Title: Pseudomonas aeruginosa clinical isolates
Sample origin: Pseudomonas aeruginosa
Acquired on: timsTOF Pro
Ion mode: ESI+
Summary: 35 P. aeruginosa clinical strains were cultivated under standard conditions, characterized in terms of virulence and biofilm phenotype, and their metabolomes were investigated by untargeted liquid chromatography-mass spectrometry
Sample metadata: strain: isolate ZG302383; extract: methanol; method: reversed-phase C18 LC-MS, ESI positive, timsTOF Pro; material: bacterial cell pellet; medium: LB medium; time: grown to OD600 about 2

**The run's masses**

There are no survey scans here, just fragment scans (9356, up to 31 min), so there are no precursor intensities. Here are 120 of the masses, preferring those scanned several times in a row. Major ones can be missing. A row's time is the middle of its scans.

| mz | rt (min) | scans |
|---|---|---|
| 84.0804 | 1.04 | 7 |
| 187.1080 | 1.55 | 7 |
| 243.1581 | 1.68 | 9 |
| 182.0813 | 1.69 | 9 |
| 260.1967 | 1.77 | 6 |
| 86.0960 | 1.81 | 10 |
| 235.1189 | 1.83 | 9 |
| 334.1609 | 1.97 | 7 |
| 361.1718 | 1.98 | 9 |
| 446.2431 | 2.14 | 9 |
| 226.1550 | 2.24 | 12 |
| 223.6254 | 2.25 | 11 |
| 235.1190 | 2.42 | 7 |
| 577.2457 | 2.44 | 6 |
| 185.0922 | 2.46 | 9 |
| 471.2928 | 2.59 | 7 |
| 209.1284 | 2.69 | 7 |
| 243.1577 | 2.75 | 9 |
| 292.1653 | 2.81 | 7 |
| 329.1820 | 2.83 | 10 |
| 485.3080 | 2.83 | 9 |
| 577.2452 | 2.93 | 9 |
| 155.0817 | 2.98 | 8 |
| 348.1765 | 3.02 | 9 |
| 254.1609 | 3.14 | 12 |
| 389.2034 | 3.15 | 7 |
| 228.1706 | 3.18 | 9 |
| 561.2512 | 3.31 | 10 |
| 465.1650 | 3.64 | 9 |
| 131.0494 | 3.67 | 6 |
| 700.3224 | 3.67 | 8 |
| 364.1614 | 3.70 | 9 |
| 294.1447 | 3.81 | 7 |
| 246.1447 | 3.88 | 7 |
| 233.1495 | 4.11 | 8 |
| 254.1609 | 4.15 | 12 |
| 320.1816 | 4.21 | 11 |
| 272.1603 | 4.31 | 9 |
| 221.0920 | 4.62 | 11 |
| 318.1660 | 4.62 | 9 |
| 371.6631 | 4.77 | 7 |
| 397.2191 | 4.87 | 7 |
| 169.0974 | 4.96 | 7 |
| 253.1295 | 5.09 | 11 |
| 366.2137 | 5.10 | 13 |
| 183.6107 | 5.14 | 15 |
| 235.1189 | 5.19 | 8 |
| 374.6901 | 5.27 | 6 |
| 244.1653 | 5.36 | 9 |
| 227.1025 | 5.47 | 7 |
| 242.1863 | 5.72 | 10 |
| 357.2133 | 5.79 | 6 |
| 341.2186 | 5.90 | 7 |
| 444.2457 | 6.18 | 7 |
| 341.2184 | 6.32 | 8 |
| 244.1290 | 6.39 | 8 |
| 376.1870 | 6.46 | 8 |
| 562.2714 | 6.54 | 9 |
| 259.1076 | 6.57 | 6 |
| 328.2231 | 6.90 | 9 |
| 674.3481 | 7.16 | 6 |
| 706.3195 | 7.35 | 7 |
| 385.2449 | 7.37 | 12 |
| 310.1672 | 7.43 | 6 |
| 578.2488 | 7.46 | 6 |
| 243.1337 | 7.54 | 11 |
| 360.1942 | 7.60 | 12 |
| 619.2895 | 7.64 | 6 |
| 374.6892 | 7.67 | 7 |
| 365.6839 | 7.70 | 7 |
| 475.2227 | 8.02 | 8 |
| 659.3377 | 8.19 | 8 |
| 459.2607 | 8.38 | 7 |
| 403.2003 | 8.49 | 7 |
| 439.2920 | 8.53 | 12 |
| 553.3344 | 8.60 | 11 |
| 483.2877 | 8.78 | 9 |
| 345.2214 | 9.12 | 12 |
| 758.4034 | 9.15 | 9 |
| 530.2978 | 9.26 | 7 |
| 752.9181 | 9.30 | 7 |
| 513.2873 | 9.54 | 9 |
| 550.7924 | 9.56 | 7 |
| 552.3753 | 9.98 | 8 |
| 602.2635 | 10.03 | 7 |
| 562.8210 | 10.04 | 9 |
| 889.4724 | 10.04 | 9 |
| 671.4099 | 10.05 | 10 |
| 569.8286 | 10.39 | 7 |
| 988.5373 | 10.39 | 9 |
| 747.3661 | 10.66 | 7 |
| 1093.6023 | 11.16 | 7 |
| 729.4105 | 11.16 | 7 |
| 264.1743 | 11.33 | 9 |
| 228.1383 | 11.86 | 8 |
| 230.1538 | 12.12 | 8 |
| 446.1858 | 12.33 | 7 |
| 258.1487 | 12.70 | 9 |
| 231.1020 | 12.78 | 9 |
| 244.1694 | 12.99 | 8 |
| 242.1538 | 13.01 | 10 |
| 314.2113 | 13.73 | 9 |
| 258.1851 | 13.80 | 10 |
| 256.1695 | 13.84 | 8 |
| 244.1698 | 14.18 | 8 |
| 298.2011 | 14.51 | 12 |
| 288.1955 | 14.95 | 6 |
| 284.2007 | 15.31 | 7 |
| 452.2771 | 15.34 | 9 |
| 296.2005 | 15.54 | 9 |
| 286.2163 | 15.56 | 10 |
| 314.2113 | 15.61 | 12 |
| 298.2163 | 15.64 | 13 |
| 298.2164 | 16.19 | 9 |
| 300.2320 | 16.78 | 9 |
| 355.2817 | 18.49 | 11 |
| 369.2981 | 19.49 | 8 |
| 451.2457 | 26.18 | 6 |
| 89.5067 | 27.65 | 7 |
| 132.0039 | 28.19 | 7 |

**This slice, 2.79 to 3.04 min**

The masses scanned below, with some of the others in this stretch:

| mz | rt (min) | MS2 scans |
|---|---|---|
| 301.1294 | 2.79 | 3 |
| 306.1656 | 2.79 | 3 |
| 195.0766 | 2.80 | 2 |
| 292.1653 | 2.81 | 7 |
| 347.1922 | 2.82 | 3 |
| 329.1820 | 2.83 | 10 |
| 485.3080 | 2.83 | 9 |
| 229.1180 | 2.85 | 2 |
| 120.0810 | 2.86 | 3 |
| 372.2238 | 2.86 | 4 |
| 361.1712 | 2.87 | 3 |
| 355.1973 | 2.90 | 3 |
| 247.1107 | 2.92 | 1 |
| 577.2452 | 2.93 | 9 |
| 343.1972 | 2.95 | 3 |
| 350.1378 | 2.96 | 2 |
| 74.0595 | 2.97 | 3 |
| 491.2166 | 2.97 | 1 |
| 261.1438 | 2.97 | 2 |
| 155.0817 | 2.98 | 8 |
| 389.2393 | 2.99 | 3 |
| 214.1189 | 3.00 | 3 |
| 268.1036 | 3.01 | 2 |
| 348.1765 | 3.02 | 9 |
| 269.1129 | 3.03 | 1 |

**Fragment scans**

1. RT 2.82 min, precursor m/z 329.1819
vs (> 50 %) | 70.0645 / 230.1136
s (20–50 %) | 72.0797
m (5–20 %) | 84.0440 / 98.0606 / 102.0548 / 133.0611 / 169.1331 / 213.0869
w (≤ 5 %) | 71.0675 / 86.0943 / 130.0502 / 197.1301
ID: Tentatively Val-Pro-Asn, CC(C)C(N)C(=O)N1CCCC1C(=O)NC(CC(N)=O)C(=O)O or a related isomer (C14H24N4O5, [M+H]+).
Assigned peaks: 230.1136: C9H16N3O4+ | 213.0869: C9H13N2O4+ | 169.1331: C9H17N2O+ | 133.0611: C4H9N2O3+ | 130.0502: C5H8NO3+ | 102.0548: C4H8NO2+ | 98.0606: C5H8NO+ | 84.0440: C4H6NO+ | 70.0645: C4H8N+

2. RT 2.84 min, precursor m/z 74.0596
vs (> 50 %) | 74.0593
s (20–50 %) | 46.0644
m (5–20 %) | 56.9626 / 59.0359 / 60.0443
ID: Tentative composition C3H8NO+. May be an in-source fragment.
Assigned peaks: 74.0593: precursor | 60.0443: C2H6NO+ | 46.0644: C2H8N+

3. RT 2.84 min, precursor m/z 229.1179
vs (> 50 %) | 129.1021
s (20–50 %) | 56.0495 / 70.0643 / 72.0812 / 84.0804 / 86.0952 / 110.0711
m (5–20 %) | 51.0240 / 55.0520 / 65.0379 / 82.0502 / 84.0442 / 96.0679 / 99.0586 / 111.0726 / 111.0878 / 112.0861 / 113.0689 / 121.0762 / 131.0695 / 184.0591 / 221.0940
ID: Tentative composition C10H17N2O4+.
Assigned peaks: 131.0695: C6H11O3+ | 129.1021: C6H13N2O+ | 121.0762: C7H9N2+ | 84.0804: C5H10N+ | 84.0442: C4H6NO+ | 72.0812: C4H10N+ | 70.0643: C4H8N+ | 65.0379: C5H5+ | 56.0495: C3H6N+ | 51.0240: C4H3+

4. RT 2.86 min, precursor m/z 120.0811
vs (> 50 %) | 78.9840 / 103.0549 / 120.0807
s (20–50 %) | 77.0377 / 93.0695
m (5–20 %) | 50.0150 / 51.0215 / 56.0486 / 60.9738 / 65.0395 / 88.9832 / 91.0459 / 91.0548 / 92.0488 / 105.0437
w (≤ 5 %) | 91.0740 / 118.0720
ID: The ion is C8H10N+. This scan alone may not settle the call.
Assigned peaks: 120.0807: precursor | 103.0549: C8H7+ | 93.0695: C7H9+ | 92.0488: C6H6N+ | 91.0548: C7H7+ | 77.0377: C6H5+ | 65.0395: C5H5+ | 56.0486: C3H6N+ | 50.0150: C4H2+•

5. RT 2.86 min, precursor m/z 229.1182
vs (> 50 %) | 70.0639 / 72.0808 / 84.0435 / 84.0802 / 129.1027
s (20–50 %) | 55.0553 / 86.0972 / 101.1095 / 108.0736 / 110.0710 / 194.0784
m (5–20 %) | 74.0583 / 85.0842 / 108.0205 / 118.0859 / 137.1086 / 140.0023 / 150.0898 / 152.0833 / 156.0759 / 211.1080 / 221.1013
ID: Likely formula C10H16N2O4 ([M+H]+, ion C10H17N2O4+).

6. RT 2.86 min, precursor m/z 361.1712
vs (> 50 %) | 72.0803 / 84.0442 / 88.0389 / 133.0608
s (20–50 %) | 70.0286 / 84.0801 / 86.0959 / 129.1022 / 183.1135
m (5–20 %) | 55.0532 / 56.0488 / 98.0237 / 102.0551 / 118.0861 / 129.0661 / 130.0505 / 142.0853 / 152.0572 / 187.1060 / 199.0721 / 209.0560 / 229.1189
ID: Tentatively Asp-Gln-Val, CC(C)C(NC(=O)C(CCC(N)=O)NC(=O)C(N)CC(=O)O)C(=O)O or a related isomer (C14H24N4O7, [M+H]+).
Ranked candidates for C14H24N4O7 [M+H]+: 0.33 Asp-Gln-Val, CC(C)C(NC(=O)C(CCC(N)=O)NC(=O)C(N)CC(=O)O)C(=O)O | 0.67 other
Assigned peaks: 229.1189: C10H17N2O4+ | 199.0721: C8H11N2O4+ | 183.1135: C9H15N2O2+ | 133.0608: C4H9N2O3+ | 130.0505: C5H8NO3+ | 129.1022: C6H13N2O+ | 129.0661: C5H9N2O2+ | 118.0861: C5H12NO2+ | 102.0551: C4H8NO2+ | 98.0237: C4H4NO2+ | 88.0389: C3H6NO2+ | 86.0959: C5H12N+ | 84.0801: C5H10N+ | 84.0442: C4H6NO+ | 72.0803: C4H10N+ | 70.0286: C3H4NO+ | 56.0488: C3H6N+

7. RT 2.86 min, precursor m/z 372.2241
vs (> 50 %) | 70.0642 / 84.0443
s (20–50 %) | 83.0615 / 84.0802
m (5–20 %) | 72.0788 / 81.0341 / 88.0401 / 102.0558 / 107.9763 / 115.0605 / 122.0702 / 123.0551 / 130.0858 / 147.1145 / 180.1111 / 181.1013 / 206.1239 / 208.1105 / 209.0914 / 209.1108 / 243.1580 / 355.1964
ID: Likely formula C16H29N5O5 ([M+H]+, ion C16H30N5O5+).
Ranked candidates: 0.14 PyroGlu-Pro-Lys, NCCCCC(NC(=O)C1CCCN1C(=O)C1CCC(=O)N1)C(=O)O as [M+NH4]+ | 0.11 prolylglutaminyllysine, NCCCCC(NC(=O)C(CCC(N)=O)NC(=O)C1CCCN1)C(=O)O as [M+H]+ | 0.75 other
Assigned peaks: 208.1105: C12H16O3+• | 130.0858: C6H12NO2+ | 123.0551: C6H7N2O+ | 102.0558: C4H8NO2+ | 88.0401: C3H6NO2+ | 84.0802: C5H10N+ | 84.0443: C4H6NO+ | 83.0615: C4H7N2+ | 81.0341: C5H5O+

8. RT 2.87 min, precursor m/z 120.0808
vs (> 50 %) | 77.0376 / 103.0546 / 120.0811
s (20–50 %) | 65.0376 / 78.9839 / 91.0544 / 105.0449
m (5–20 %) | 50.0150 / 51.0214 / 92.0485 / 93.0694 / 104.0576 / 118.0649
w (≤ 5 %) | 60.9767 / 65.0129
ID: The ion is C8H10N+. This scan alone may not settle the call.

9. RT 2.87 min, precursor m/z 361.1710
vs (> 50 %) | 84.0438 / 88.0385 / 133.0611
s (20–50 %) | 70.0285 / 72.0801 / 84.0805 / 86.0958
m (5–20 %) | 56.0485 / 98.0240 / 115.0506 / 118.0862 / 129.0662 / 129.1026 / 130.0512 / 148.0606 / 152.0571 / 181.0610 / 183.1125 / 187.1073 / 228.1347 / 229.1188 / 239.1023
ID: Tentatively Asp-Gln-Val, CC(C)C(NC(=O)C(CCC(N)=O)NC(=O)C(N)CC(=O)O)C(=O)O or a related isomer (C14H24N4O7, [M+H]+).
Assigned peaks: 239.1023: C11H15N2O4+ | 229.1188: C10H17N2O4+ | 228.1347: C10H18N3O3+ | 187.1073: C8H15N2O3+ | 183.1125: C9H15N2O2+ | 181.0610: C8H9N2O3+ | 148.0606: C5H10NO4+ | 133.0611: C4H9N2O3+ | 129.1026: C6H13N2O+ | 129.0662: C5H9N2O2+ | 118.0862: C5H12NO2+ | 115.0506: C4H7N2O2+ | 98.0240: C4H4NO2+ | 86.0958: C5H12N+ | 84.0805: C5H10N+ | 84.0438: C4H6NO+ | 72.0801: C4H10N+ | 70.0285: C3H4NO+

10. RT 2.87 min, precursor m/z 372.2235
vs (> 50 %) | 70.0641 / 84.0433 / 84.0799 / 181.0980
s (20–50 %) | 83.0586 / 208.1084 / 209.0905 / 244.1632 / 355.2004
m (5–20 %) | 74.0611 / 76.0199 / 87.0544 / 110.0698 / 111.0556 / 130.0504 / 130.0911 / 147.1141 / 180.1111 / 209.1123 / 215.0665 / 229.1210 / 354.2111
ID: The ion is C16H30N5O5+. This scan alone may not settle the call.

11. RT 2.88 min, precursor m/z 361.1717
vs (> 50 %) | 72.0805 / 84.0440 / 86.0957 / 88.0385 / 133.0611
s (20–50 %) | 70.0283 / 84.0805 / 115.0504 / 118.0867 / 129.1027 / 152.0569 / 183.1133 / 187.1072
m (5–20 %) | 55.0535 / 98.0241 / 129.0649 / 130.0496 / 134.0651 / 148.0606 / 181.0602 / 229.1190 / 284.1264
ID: Tentatively Asp-Gln-Val, CC(C)C(NC(=O)C(CCC(N)=O)NC(=O)C(N)CC(=O)O)C(=O)O or a related isomer (C14H24N4O7, [M+H]+).
Ranked candidates for C14H24N4O7 [M+H]+: 0.33 Asp-Gln-Val, CC(C)C(NC(=O)C(CCC(N)=O)NC(=O)C(N)CC(=O)O)C(=O)O | 0.67 other
Assigned peaks: 229.1190: C10H17N2O4+ | 187.1072: C8H15N2O3+ | 183.1133: C9H15N2O2+ | 181.0602: C8H9N2O3+ | 148.0606: C5H10NO4+ | 133.0611: C4H9N2O3+ | 130.0496: C5H8NO3+ | 129.1027: C6H13N2O+ | 118.0867: C5H12NO2+ | 115.0504: C4H7N2O2+ | 98.0241: C4H4NO2+ | 88.0385: C3H6NO2+ | 86.0957: C5H12N+ | 84.0805: C5H10N+ | 84.0440: C4H6NO+ | 72.0805: C4H10N+ | 70.0283: C3H4NO+ | 55.0535: C4H7+

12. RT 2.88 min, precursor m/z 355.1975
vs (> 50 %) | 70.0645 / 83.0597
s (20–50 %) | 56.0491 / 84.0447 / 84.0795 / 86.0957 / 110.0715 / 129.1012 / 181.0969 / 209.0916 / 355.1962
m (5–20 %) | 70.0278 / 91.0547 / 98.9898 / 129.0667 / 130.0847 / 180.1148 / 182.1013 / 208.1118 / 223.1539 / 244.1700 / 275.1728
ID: Comes out with scan 7, and the two masses fit one molecule, C16H29N5O5, as [M+H]+ there and [M+H-NH3]+ here. Going by this scan only: [M+H]+ of C16H26N4O5; probably PyroGlu-Pro-Lys, NCCCCC(NC(=O)C1CCCN1C(=O)C1CCC(=O)N1)C(=O)O or a near isomer.
Ranked candidates for C16H26N4O5 [M+H]+: 0.35 PyroGlu-Pro-Lys, NCCCCC(NC(=O)C1CCCN1C(=O)C1CCC(=O)N1)C(=O)O | 0.05 NCCCCC(NC(=O)C1CCC(=O)N1)C(=O)N1CCCC1C(=O)O (in silico) | 0.60 other
Assigned peaks: 355.1962: precursor | 275.1728: C11H23N4O4+ | 223.1539: C10H23O5+ | 209.0916: C10H13N2O3+ | 208.1118: C15H14N+ | 181.0969: C9H13N2O2+ | 180.1148: C11H16O2+• | 129.0667: C5H9N2O2+ | 110.0715: C5H8N3+ | 91.0547: C7H7+ | 86.0957: C5H12N+ | 84.0447: C4H6NO+ | 83.0597: C4H7N2+ | 70.0645: C4H8N+ | 56.0491: C3H6N+

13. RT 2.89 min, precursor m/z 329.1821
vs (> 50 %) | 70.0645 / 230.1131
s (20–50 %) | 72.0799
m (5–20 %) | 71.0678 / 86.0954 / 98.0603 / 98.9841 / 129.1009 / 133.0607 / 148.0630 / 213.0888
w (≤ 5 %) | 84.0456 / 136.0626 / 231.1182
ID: Tentatively Val-Pro-Asn, CC(C)C(N)C(=O)N1CCCC1C(=O)NC(CC(N)=O)C(=O)O or a related isomer (C14H24N4O5, [M+H]+).
Assigned peaks: 230.1131: C9H16N3O4+ | 133.0607: C4H9N2O3+ | 98.0603: C5H8NO+ | 72.0799: C4H10N+ | 70.0645: C4H8N+

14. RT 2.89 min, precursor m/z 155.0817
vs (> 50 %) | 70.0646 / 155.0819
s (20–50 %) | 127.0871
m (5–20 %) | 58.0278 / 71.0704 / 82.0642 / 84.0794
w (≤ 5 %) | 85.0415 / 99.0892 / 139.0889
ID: [M+H]+ of C7H10N2O2; probably Cyclo-prolylglycine, O=C1NCC(=O)N2CCCC12 or a near isomer. Class: Carboxylic acids and derivatives. This scan alone may not settle the call.
Assigned peaks: 155.0819: precursor | 127.0871: C6H11N2O+ | 70.0646: C4H8N+

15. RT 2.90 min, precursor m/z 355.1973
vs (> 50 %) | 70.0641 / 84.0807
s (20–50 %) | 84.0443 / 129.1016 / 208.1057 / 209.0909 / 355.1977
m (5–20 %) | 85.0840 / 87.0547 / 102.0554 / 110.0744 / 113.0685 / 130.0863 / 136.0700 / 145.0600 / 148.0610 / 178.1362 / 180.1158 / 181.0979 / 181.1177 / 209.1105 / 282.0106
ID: Appears at about the same time as scan 7, and together they fit one molecule, C16H29N5O5, as [M+H]+ there and [M+H-NH3]+ here. The ion is then C16H27N4O5+.
Assigned peaks: 355.1977: precursor | 181.1177: C6H17N2O4+ | 181.0979: C9H13N2O2+ | 148.0610: C5H10NO4+ | 145.0600: C5H9N2O3+ | 130.0863: C6H12NO2+ | 129.1016: C6H13N2O+ | 102.0554: C4H8NO2+ | 87.0547: C3H7N2O+ | 84.0807: C5H10N+ | 84.0443: C4H6NO+

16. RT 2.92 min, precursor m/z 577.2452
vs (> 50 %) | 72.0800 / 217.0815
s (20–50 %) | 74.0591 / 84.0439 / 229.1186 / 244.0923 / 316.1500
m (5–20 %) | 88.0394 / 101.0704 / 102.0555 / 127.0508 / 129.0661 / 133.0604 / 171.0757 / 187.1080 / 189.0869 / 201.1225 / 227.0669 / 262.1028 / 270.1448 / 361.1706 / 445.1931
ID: Likely formula C22H36N6O12 ([M+H]+, ion C22H37N6O12+).
Ranked candidates for C22H36N6O12 [M+H]+: 0.10 CC(C)C(NC(=O)C(CC(=O)O)NC(=O)C(N)C(C)O)C(=O)NC(CCC(=O)O)C(=O)NC(CC(N)=O)C(=O)O (in silico) | 0.90 other
Assigned peaks: 445.1931: C18H29N4O9+ | 361.1706: C13H29O11+ | 316.1500: C13H22N3O6+ | 270.1448: C12H20N3O4+ | 244.0923: C9H14N3O5+ | 229.1186: C10H17N2O4+ | 227.0669: C9H11N2O5+ | 217.0815: C8H13N2O5+ | 189.0869: C7H13N2O4+ | 187.1080: C8H15N2O3+ | 133.0604: C4H9N2O3+ | 129.0661: C5H9N2O2+ | 127.0508: C5H7N2O2+ | 102.0555: C4H8NO2+ | 101.0704: C4H9N2O+ | 88.0394: C3H6NO2+ | 84.0439: C4H6NO+ | 72.0800: C4H10N+

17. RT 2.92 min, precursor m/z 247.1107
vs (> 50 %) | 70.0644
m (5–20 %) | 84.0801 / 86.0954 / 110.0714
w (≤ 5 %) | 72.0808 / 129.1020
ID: Tentative composition C10H19N2O3S+. This spectrum alone may not be enough to confirm it.
Ranked candidates for C10H18N2O3S [M+H]+: 0.36 Prolyl-Methionine, CSCCC(NC(=O)C1CCCN1)C(=O)O | 0.64 other
Assigned peaks: 129.1020: C6H13N2O+ | 84.0801: C5H10N+ | 72.0808: C4H10N+ | 70.0644: C4H8N+

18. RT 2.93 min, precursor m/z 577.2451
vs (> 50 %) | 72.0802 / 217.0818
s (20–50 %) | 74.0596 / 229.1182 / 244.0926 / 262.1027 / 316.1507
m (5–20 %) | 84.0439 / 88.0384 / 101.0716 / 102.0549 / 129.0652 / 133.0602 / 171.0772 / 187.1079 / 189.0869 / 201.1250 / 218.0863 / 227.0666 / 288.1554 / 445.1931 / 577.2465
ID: Likely formula C22H36N6O12 ([M+H]+, ion C22H37N6O12+).
Ranked candidates for C22H36N6O12 [M+H]+: 0.10 CC(C)C(NC(=O)C(CC(=O)O)NC(=O)C(N)C(C)O)C(=O)NC(CCC(=O)O)C(=O)NC(CC(N)=O)C(=O)O (in silico) | 0.90 other
Assigned peaks: 577.2465: precursor | 445.1931: C18H29N4O9+ | 316.1507: C13H22N3O6+ | 288.1554: C12H22N3O5+ | 244.0926: C9H14N3O5+ | 229.1182: C10H17N2O4+ | 227.0666: C9H11N2O5+ | 217.0818: C8H13N2O5+ | 189.0869: C7H13N2O4+ | 187.1079: C8H15N2O3+ | 171.0772: C7H11N2O3+ | 133.0602: C4H9N2O3+ | 129.0652: C5H9N2O2+ | 102.0549: C4H8NO2+ | 101.0716: C4H9N2O+ | 84.0439: C4H6NO+ | 74.0596: C3H8NO+ | 72.0802: C4H10N+

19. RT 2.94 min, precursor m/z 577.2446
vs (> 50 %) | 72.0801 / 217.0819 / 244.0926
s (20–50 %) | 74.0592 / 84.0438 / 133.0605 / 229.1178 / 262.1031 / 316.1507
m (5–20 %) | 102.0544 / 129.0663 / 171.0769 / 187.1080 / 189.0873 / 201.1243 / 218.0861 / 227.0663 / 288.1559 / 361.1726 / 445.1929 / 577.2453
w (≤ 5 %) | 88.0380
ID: Likely formula C22H36N6O12 ([M+H]+, ion C22H37N6O12+).
Ranked candidates for C22H36N6O12 [M+H]+: 0.10 CC(C)C(NC(=O)C(CC(=O)O)NC(=O)C(N)C(C)O)C(=O)NC(CCC(=O)O)C(=O)NC(CC(N)=O)C(=O)O (in silico) | 0.90 other
Assigned peaks: 577.2453: precursor | 445.1929: C18H29N4O9+ | 316.1507: C13H22N3O6+ | 288.1559: C12H22N3O5+ | 262.1031: C9H16N3O6+ | 244.0926: C9H14N3O5+ | 229.1178: C10H17N2O4+ | 227.0663: C9H11N2O5+ | 217.0819: C8H13N2O5+ | 201.1243: C9H17N2O3+ | 189.0873: C7H13N2O4+ | 187.1080: C8H15N2O3+ | 171.0769: C7H11N2O3+ | 133.0605: C4H9N2O3+ | 129.0663: C5H9N2O2+ | 102.0544: C4H8NO2+ | 84.0438: C4H6NO+ | 72.0801: C4H10N+

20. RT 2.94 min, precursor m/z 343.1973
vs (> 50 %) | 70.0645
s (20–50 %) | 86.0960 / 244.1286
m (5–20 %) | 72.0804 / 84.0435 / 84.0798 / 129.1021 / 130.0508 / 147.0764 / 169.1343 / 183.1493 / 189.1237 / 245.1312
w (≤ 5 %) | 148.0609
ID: Tentatively Val-Pro-Gln, CC(C)C(N)C(=O)N1CCCC1C(=O)NC(CCC(N)=O)C(=O)O or a related isomer (C15H26N4O5, [M+H]+). Class: Carboxylic acids and derivatives.
Assigned peaks: 244.1286: C10H18N3O4+ | 189.1237: C8H17N2O3+ | 183.1493: C10H19N2O+ | 169.1343: C9H17N2O+ | 148.0609: C5H10NO4+ | 147.0764: C5H11N2O3+ | 130.0508: C5H8NO3+ | 129.1021: C6H13N2O+ | 86.0960: C5H12N+ | 72.0804: C4H10N+ | 70.0645: C4H8N+

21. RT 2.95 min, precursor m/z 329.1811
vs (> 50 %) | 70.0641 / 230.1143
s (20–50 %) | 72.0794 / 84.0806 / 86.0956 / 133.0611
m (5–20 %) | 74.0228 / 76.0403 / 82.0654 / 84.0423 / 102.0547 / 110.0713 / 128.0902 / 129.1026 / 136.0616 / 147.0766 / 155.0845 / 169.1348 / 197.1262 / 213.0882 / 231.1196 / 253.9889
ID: Likely formula C14H24N4O5 ([M+H]+, ion C14H25N4O5+). This scan alone may not settle the call.
Ranked candidates for C14H24N4O5 [M+H]+: 0.11 CC(C)C(N)C(=O)N1CCCC1C(=O)NCC(=O)NCC(=O)O | 0.07 CC(C)C(NC(=O)CNC(=O)CNC(=O)C1CCCN1)C(=O)O | 0.05 Val-Pro-Asn, CC(C)C(N)C(=O)N1CCCC1C(=O)NC(CC(N)=O)C(=O)O | 0.03 CC(C)C(N)C(=O)NCC(=O)N1CCCC1C(=O)NCC(=O)O | 0.74 other
Assigned peaks: 230.1143: C9H16N3O4+ | 213.0882: C9H13N2O4+ | 169.1348: C9H17N2O+ | 147.0766: C5H11N2O3+ | 136.0616: C4H10NO4+ | 133.0611: C4H9N2O3+ | 129.1026: C6H13N2O+ | 110.0713: C5H8N3+ | 102.0547: C4H8NO2+ | 86.0956: C5H12N+ | 84.0806: C5H10N+ | 82.0654: C5H8N+ | 76.0403: C2H6NO2+

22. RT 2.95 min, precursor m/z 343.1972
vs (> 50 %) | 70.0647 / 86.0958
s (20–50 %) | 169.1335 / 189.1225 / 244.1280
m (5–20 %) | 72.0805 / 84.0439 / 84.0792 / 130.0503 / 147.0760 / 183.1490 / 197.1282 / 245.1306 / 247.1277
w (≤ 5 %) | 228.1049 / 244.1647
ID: Tentatively Val-Pro-Gln, CC(C)C(N)C(=O)N1CCCC1C(=O)NC(CCC(N)=O)C(=O)O or a related isomer (C15H26N4O5, [M+H]+). Class: Carboxylic acids and derivatives.
Assigned peaks: 197.1282: C10H17N2O2+ | 183.1490: C10H19N2O+ | 169.1335: C9H17N2O+ | 147.0760: C5H11N2O3+ | 130.0503: C5H8NO3+ | 86.0958: C5H12N+ | 84.0439: C4H6NO+ | 72.0805: C4H10N+ | 70.0647: C4H8N+

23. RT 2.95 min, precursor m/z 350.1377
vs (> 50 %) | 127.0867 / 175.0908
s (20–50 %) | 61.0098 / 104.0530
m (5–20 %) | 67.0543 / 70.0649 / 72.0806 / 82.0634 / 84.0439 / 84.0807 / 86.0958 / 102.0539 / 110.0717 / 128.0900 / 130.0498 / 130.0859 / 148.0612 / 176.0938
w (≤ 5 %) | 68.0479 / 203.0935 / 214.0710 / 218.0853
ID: Likely formula C13H23N3O6S ([M+H]+, ion C13H24N3O6S+). Class: Polypeptides.
Ranked candidates for C13H23N3O6S [M+H]+: 0.44 Ala-Met-Glu, CSCCC(NC(=O)C(C)N)C(=O)NC(CCC(=O)O)C(=O)O | 0.56 other
Assigned peaks: 218.0853: C9H16NO3S+ | 214.0710: C9H12NO5+ | 175.0908: C7H15N2OS+ | 148.0612: C5H10NO4+ | 130.0859: C6H12NO2+ | 130.0498: C5H8NO3+ | 127.0867: C6H11N2O+ | 110.0717: C5H8N3+ | 104.0530: C4H10NS+ | 86.0958: C5H12N+ | 84.0807: C5H10N+ | 84.0439: C4H6NO+ | 72.0806: C4H10N+ | 70.0649: C4H8N+ | 67.0543: C5H7+ | 61.0098: C2H5S+

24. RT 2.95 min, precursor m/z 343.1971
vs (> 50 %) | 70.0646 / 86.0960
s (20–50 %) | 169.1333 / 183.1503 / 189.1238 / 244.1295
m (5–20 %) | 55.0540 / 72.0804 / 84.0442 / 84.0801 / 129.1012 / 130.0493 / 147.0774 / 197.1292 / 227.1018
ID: Tentatively Val-Pro-Gln, CC(C)C(N)C(=O)N1CCCC1C(=O)NC(CCC(N)=O)C(=O)O or a related isomer (C15H26N4O5, [M+H]+). Class: Carboxylic acids and derivatives.
Assigned peaks: 244.1295: C10H18N3O4+ | 197.1292: C10H17N2O2+ | 189.1238: C8H17N2O3+ | 183.1503: C10H19N2O+ | 169.1333: C9H17N2O+ | 147.0774: C5H11N2O3+ | 130.0493: C5H8NO3+ | 86.0960: C5H12N+ | 84.0801: C5H10N+ | 84.0442: C4H6NO+ | 72.0804: C4H10N+ | 70.0646: C4H8N+ | 55.0540: C4H7+

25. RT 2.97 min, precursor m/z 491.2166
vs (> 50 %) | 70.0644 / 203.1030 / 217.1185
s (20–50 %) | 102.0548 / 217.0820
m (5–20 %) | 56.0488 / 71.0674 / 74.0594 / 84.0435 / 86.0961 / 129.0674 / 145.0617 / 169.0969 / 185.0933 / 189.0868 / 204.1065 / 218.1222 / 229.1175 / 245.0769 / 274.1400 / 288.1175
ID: Likely formula C19H31N5O10 ([M+H]+, ion C19H32N5O10+). Class: Polypeptides. The selected precursor is its M+1 isotope peak.

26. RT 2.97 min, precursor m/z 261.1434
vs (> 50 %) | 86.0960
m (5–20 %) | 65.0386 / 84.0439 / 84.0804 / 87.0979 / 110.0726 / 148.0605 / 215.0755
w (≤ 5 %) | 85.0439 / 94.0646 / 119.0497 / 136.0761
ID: Likely formula C11H20N2O5 ([M+H]+, ion C11H21N2O5+). Class: Carboxylic acids and derivatives. This scan alone may not settle the call.
Assigned peaks: 148.0605: C5H10NO4+ | 136.0761: C8H10NO+ | 119.0497: C8H7O+ | 94.0646: C6H8N+ | 86.0960: C5H12N+ | 84.0804: C5H10N+ | 84.0439: C4H6NO+ | 65.0386: C5H5+

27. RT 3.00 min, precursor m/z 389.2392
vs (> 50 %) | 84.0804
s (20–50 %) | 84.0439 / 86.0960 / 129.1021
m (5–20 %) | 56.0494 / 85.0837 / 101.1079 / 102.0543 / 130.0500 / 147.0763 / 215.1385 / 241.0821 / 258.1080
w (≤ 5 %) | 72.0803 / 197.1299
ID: Likely formula C17H32N4O6 ([M+H]+, ion C17H33N4O6+).
Ranked candidates for C17H32N4O6 [M+H]+: 0.08 Lys-Glu-Ile, CCC(C)C(NC(=O)C(CCC(=O)O)NC(=O)C(N)CCCCN)C(=O)O | 0.08 Lys-Glu-Leu, CC(C)CC(NC(=O)C(CCC(=O)O)NC(=O)C(N)CCCCN)C(=O)O | 0.84 other
Assigned peaks: 258.1080: C10H16N3O5+ | 215.1385: C10H19N2O3+ | 147.0763: C5H11N2O3+ | 130.0500: C5H8NO3+ | 129.1021: C6H13N2O+ | 102.0543: C4H8NO2+ | 101.1079: C5H13N2+ | 86.0960: C5H12N+ | 84.0804: C5H10N+ | 84.0439: C4H6NO+ | 72.0803: C4H10N+ | 56.0494: C3H6N+

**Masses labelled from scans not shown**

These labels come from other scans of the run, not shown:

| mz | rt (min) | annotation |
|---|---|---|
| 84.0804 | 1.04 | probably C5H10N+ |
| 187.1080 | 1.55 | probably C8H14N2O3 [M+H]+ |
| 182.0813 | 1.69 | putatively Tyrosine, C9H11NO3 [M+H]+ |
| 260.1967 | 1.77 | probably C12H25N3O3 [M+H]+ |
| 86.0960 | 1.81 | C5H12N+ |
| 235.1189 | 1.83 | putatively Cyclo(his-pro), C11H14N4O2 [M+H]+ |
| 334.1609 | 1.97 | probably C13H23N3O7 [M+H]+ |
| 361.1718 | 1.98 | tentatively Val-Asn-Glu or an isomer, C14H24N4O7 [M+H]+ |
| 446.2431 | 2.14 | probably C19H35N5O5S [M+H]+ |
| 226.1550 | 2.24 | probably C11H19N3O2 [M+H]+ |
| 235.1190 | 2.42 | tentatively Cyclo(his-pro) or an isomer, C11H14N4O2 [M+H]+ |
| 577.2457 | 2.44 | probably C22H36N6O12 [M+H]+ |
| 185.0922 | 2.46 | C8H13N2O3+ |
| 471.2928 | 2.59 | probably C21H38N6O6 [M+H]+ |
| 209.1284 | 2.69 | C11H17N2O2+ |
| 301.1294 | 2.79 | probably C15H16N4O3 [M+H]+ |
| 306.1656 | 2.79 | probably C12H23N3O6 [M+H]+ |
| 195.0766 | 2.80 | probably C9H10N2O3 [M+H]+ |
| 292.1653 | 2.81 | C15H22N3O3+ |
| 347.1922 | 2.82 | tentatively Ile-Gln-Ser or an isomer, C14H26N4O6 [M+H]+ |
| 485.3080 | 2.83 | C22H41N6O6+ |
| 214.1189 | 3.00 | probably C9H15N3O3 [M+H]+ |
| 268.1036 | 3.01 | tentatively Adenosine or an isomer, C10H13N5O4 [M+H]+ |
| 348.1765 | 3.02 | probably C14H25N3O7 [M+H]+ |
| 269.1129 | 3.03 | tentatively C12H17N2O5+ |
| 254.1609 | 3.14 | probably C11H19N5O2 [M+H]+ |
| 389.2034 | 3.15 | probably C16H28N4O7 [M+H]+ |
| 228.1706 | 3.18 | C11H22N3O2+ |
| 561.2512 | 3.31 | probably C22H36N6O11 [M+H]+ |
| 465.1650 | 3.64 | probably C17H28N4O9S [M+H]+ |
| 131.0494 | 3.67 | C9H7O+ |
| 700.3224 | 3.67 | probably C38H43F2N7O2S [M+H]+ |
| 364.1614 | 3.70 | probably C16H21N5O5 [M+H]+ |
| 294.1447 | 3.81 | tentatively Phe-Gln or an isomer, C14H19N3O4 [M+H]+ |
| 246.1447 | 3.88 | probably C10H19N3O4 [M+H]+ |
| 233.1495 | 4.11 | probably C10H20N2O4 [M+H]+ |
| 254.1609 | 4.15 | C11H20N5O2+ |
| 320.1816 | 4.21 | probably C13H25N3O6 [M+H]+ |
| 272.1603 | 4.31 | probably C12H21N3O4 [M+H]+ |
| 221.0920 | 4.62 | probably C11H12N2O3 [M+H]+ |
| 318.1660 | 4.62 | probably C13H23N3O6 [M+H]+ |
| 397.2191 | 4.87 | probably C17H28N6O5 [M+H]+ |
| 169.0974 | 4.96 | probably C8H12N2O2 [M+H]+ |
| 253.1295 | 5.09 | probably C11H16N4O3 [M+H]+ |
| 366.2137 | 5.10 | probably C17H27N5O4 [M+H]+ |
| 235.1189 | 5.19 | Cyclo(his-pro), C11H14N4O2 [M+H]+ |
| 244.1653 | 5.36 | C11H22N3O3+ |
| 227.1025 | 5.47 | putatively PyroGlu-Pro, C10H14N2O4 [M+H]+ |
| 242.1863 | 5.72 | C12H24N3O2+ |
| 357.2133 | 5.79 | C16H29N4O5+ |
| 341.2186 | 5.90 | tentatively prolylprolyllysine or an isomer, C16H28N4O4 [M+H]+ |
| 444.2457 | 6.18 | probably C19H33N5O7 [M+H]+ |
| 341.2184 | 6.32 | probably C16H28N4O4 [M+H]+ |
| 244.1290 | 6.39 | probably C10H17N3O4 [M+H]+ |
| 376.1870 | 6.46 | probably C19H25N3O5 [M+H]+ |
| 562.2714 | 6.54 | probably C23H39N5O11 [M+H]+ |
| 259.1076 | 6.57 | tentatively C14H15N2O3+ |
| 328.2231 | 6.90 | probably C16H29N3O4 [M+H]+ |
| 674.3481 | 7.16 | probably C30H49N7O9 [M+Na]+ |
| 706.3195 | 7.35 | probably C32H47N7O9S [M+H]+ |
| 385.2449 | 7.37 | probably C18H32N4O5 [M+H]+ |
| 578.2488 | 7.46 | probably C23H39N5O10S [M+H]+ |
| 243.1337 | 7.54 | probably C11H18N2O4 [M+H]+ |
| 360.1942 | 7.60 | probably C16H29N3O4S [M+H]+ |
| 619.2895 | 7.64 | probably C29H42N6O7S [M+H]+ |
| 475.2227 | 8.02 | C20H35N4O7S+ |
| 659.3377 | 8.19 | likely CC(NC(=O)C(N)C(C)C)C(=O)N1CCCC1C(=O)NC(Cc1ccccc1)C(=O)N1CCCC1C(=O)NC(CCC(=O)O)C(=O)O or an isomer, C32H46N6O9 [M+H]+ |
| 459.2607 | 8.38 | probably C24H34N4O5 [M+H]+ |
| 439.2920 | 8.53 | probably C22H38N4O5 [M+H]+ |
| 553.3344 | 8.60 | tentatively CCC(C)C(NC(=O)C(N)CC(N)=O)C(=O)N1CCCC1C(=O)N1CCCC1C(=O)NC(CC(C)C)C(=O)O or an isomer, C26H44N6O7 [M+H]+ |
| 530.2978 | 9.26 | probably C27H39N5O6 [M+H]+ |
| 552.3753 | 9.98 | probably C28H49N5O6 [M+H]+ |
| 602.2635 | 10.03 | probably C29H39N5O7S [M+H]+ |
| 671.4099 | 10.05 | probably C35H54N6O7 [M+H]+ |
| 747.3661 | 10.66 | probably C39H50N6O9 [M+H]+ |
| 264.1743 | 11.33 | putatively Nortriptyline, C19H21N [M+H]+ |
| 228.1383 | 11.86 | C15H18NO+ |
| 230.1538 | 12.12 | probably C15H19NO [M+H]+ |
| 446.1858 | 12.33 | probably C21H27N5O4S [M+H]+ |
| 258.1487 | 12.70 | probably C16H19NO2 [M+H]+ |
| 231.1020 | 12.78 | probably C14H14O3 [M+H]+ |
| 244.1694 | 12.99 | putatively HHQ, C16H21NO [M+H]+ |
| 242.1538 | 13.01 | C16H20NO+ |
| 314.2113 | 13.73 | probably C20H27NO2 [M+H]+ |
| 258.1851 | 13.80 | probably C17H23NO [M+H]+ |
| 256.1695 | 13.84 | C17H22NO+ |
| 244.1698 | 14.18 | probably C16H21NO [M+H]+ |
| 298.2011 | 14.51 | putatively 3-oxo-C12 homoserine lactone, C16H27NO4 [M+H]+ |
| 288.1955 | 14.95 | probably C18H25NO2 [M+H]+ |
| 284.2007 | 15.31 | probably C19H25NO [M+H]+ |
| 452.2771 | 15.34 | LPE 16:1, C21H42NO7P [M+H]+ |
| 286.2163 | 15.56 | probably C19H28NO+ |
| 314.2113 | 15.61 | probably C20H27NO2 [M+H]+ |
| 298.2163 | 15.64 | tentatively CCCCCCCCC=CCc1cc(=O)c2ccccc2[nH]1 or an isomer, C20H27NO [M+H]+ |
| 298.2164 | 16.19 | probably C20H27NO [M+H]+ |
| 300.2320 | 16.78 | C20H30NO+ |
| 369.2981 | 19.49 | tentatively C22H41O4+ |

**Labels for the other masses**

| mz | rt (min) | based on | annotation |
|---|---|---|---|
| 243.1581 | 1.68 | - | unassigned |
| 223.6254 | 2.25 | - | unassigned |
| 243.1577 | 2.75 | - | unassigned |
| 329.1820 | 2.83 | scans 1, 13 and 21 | tentatively Val-Pro-Asn or an isomer, C14H24N4O5 [M+H]+ |
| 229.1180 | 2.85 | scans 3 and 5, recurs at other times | probably C10H16N2O4 [M+H]+ (perhaps background, or a peak's tail) |
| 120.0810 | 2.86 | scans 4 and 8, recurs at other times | probably C8H10N+ (perhaps background, or a peak's tail) |
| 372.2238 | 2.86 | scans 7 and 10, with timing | probably [M+NH4]+ of the molecule that gives 355.1973 (likely PyroGlu-Pro-Lys or an isomer) |
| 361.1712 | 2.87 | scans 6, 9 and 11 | tentatively Asp-Gln-Val or an isomer, C14H24N4O7 [M+H]+ |
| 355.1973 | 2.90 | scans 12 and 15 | likely PyroGlu-Pro-Lys or an isomer, C16H26N4O5 [M+H]+ |
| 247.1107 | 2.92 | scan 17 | tentatively C10H19N2O3S+ |
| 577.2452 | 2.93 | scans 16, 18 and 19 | probably C22H36N6O12 [M+H]+ |
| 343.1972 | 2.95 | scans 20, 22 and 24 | tentatively Val-Pro-Gln or an isomer, C15H26N4O5 [M+H]+ |
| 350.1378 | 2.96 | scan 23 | probably C13H23N3O6S [M+H]+ |
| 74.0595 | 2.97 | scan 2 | tentatively C3H8NO+ |
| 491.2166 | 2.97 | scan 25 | perhaps an isotope peak of C19H32N5O10+ |
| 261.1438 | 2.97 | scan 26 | probably C11H20N2O5 [M+H]+ |
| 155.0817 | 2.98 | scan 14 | likely Cyclo-prolylglycine or an isomer, C7H10N2O2 [M+H]+ |
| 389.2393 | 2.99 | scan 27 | probably C17H32N4O6 [M+H]+ |
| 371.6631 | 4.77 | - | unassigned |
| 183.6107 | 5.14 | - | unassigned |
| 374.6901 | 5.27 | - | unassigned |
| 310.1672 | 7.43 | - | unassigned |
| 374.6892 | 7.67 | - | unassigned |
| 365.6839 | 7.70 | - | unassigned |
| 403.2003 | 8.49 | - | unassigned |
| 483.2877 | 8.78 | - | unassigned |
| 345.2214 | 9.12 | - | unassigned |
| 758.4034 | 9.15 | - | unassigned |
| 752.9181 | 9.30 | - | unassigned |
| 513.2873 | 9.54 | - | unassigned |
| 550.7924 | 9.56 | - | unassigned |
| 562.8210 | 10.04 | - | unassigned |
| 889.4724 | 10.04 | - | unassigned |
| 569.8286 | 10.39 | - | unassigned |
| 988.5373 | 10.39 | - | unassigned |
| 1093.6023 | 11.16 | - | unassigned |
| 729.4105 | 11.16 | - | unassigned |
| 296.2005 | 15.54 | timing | probably [M+H-H2O]+ of the molecule that gives 314.2113 (C20H27NO2) |
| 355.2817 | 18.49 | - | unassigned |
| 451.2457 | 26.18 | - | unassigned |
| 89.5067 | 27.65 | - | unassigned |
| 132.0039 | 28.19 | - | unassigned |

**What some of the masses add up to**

- At 2.90 min, 2 masses probably come from one molecule, likely PyroGlu-Pro-Lys or an isomer (C16H26N4O5): 355.1973 [M+H]+ and 372.2238 [M+NH4]+.
- At 15.61 min, 2 masses probably come from one molecule, C20H27NO2: 314.2113 [M+H]+ and 296.2005 [M+H-H2O]+.